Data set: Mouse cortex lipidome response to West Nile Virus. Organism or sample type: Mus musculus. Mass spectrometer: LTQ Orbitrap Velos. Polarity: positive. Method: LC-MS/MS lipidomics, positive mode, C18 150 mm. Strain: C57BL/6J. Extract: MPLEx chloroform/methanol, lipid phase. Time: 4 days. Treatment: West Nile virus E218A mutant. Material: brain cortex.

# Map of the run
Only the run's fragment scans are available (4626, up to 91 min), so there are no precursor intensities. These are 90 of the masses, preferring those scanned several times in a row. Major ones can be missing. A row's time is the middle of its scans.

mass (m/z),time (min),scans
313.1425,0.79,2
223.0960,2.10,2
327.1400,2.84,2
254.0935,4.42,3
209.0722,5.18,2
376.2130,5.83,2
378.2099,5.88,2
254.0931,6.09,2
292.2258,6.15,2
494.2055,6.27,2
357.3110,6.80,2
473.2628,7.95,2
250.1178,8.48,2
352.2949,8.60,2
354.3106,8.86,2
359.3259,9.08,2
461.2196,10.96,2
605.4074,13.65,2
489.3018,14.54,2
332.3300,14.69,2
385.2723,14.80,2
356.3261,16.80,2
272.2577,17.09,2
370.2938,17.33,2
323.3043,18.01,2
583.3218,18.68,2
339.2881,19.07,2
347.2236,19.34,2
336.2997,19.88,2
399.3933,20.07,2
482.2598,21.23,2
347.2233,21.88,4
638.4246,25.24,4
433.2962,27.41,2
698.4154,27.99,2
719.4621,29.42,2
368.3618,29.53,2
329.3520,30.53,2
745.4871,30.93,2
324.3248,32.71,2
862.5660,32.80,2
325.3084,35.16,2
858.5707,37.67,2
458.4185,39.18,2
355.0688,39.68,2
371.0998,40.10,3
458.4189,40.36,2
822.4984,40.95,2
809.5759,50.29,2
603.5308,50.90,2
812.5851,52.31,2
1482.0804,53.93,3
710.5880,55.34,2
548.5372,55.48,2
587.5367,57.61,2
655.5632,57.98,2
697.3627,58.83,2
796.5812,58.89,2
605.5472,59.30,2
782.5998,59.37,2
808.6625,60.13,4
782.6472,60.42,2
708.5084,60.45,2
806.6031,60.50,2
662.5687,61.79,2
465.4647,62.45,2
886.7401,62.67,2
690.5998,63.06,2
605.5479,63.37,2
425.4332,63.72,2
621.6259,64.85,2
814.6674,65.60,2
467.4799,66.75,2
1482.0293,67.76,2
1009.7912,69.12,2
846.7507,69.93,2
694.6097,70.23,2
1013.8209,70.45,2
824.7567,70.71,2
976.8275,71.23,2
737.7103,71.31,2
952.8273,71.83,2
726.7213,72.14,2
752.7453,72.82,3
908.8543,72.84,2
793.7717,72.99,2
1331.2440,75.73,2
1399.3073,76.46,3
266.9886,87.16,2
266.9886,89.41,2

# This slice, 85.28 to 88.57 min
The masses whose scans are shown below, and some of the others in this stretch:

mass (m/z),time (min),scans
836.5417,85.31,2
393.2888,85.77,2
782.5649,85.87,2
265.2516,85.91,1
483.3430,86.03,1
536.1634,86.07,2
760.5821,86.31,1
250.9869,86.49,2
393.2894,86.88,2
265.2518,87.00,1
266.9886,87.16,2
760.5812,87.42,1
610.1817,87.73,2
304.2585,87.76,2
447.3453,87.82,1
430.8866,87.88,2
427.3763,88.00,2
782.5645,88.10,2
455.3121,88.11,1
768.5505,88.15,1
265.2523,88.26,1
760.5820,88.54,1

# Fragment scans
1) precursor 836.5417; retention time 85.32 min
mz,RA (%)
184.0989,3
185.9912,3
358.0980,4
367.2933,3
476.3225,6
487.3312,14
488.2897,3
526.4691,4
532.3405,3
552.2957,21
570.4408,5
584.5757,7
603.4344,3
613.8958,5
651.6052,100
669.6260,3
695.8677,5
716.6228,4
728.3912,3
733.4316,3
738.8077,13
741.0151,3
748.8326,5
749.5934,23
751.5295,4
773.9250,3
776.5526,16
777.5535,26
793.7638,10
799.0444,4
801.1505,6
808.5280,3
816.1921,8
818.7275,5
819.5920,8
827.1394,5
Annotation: Ion formula probably C46H79NO10P+. (p = 0.72). Class: Glycerophospholipids. This scan alone may not settle the call.
Fragment ions:
487.3312: C30H48O3P+
584.5757: C40H74NO+
651.6052: C45H79O2+

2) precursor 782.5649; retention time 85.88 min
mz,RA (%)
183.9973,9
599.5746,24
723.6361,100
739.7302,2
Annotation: Ion formula C42H82NNaO8P+; adduct and structure open. This scan alone may not settle the call. Some main peaks are unassigned, so the spectrum may be mixed.

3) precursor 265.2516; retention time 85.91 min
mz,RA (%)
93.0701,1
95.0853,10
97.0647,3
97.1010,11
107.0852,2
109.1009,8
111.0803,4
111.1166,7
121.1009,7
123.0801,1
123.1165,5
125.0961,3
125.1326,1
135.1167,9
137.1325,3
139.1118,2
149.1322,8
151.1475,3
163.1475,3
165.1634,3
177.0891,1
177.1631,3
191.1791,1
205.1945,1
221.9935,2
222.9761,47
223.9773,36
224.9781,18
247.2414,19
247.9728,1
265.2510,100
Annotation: Ion formula C18H33O+; adduct and structure open.

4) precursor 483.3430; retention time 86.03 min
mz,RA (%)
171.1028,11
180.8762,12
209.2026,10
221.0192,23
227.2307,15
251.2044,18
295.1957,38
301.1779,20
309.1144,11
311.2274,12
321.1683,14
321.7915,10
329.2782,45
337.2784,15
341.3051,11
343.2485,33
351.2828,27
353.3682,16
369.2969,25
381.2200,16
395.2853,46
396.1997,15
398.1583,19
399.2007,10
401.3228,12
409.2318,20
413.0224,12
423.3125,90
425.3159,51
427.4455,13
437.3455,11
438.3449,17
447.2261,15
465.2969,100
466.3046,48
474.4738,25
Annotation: Ion formula probably C29H48NaO4+. This scan alone may not settle the call.

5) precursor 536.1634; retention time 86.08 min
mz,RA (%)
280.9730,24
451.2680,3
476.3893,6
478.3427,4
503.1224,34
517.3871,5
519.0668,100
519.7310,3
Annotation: Likely siloxane background ion. This scan alone may not settle the call. (p = 0.93)

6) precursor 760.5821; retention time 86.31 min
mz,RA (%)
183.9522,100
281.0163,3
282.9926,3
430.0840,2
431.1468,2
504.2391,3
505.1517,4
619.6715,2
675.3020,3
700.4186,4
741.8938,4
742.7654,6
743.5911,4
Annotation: Ion formula probably C42H83NO8P+. This scan alone may not settle the call. Some main peaks are unassigned, so the spectrum may be mixed.

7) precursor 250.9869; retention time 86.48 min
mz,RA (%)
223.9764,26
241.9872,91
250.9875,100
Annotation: Likely inorganic or metal-containing ion. (p = 0.80)

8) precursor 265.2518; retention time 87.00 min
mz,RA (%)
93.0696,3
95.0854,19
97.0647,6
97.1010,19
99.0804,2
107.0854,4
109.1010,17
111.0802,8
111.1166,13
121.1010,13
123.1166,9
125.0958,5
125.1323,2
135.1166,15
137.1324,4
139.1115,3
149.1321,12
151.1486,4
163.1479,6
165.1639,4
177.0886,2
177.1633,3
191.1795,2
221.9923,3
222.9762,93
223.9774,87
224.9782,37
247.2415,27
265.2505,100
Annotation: Neutral losses: H2O to 247.2415. Fragments with one fitting formula: 163.1479 C12H19+, 149.1321 C11H17+, 135.1166 C10H15+, 125.0958 C8H13O+, 123.1166 C9H15+, 121.1010 C9H13+, 111.1166 C8H15+, 111.0802 C7H11O+, 109.1010 C8H13+, 97.1010 C7H13+, 97.0647 C6H9O+, 95.0854 C7H11+.

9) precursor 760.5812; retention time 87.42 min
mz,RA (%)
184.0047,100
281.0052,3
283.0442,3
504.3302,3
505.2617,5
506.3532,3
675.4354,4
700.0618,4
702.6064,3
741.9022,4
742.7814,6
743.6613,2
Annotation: Ion formula C42H83NO8P+; adduct and structure open. This scan alone may not settle the call.

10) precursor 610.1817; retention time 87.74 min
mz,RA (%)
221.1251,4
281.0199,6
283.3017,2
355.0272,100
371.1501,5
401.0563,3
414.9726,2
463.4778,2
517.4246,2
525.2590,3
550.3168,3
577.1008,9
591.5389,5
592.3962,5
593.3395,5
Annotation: Likely siloxane background ion. This scan alone may not settle the call. (p = 0.93)

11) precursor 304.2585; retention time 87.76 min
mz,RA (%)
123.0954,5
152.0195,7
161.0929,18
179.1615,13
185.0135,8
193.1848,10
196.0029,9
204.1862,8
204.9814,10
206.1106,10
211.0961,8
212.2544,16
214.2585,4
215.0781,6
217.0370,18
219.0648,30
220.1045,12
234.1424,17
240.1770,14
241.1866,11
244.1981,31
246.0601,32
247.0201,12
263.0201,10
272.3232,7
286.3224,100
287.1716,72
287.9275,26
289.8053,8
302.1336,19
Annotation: Ion formula C18H35NNaO+; adduct and structure open. Another ion of the same compound would help confirm this.

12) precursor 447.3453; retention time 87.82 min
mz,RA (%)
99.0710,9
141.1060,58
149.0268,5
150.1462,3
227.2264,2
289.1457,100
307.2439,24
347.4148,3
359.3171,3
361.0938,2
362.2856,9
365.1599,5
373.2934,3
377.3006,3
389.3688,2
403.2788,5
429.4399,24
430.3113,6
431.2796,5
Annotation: Ion formula probably C28H47O4+. This scan alone may not settle the call. Some main peaks are unassigned, so the spectrum may be mixed.

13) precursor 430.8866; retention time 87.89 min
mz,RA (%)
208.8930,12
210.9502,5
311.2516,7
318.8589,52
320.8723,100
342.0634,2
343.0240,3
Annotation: Likely inorganic or metal-containing ion. This scan alone may not settle the call. (p = 0.78)

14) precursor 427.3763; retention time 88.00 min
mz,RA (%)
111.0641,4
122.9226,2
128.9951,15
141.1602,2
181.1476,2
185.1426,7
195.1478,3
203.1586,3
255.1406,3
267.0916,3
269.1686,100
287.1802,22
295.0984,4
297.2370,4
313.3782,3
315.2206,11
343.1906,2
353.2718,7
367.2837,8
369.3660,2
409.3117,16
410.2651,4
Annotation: Ion formula C26H51O4+; adduct and structure open. This scan alone may not settle the call. Some main peaks are unassigned, so the spectrum may be mixed.

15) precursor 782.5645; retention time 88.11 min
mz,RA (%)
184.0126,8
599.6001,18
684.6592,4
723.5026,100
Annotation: Ion formula probably C42H82NNaO8P+. Some main peaks are unassigned, so the spectrum may be mixed.

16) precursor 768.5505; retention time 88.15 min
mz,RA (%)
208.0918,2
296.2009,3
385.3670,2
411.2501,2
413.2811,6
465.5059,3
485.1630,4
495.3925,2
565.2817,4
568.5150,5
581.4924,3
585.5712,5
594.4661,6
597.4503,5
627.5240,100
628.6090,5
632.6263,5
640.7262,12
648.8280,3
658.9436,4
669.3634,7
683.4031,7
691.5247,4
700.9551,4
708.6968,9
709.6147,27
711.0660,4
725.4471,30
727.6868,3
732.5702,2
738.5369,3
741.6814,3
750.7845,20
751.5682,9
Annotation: Ion formula probably C43H79NO8P+. (p = 0.84). Class: Glycerophospholipids.
Fragment ions:
413.2811: C23H42O4P+
594.4661: C35H65NO4P+
691.5247: C38H76O8P+

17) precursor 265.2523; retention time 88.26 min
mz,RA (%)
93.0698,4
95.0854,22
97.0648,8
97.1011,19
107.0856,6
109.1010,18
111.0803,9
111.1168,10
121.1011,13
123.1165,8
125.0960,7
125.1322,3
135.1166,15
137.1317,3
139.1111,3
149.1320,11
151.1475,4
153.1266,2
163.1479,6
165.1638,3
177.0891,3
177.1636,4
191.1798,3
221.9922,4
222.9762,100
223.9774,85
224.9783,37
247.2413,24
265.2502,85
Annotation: Neutral losses: H2O to 247.2413. Fragments with one fitting formula: 163.1479 C12H19+, 149.1320 C11H17+, 135.1166 C10H15+, 125.0960 C8H13O+, 123.1165 C9H15+, 121.1011 C9H13+, 111.1168 C8H15+, 111.0803 C7H11O+, 109.1010 C8H13+, 107.0856 C8H11+, 97.1011 C7H13+, 97.0648 C6H9O+, 95.0854 C7H11+.

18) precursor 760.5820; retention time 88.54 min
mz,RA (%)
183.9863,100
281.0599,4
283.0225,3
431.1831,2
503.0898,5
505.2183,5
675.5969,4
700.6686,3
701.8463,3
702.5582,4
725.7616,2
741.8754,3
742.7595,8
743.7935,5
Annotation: Ion formula C42H83NO8P+; adduct and structure open. This scan alone may not settle the call.

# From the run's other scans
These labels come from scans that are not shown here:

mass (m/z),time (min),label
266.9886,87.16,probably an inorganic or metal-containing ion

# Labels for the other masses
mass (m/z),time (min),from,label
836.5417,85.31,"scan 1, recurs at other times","tentatively C46H79NO10P+ (perhaps background, or a peak's tail)"
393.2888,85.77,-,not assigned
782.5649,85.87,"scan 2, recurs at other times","probably C42H82NNaO8P+ (the spectrum may be mixed) (perhaps background, or a peak's tail)"
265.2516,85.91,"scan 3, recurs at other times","probably C18H33O+ (perhaps background, or a peak's tail)"
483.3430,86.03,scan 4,tentatively C29H48NaO4+
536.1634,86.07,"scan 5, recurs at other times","probably a siloxane background ion (perhaps background, or a peak's tail)"
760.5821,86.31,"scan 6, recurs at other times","tentatively C42H83NO8P+ (the spectrum may be mixed) (perhaps background, or a peak's tail)"
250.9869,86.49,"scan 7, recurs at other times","probably an inorganic or metal-containing ion (perhaps background, or a peak's tail)"
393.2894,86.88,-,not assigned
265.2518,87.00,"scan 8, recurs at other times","not assigned (perhaps background, or a peak's tail)"
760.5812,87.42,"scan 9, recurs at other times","probably C42H83NO8P+ (perhaps background, or a peak's tail)"
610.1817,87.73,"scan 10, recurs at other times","probably a siloxane background ion (perhaps background, or a peak's tail)"
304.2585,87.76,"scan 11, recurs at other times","probably C18H35NNaO+ (perhaps background, or a peak's tail)"
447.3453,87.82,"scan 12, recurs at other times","tentatively C28H47O4+ (the spectrum may be mixed) (perhaps background, or a peak's tail)"
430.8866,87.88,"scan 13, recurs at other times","probably an inorganic or metal-containing ion (perhaps background, or a peak's tail)"
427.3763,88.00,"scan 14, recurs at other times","probably C26H51O4+ (the spectrum may be mixed) (perhaps background, or a peak's tail)"
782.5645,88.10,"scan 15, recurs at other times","tentatively C42H82NNaO8P+ (the spectrum may be mixed) (perhaps background, or a peak's tail)"
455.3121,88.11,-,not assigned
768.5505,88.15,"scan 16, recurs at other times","tentatively C43H79NO8P+ (perhaps background, or a peak's tail)"
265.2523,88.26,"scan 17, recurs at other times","not assigned (perhaps background, or a peak's tail)"
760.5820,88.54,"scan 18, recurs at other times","probably C42H83NO8P+ (perhaps background, or a peak's tail)"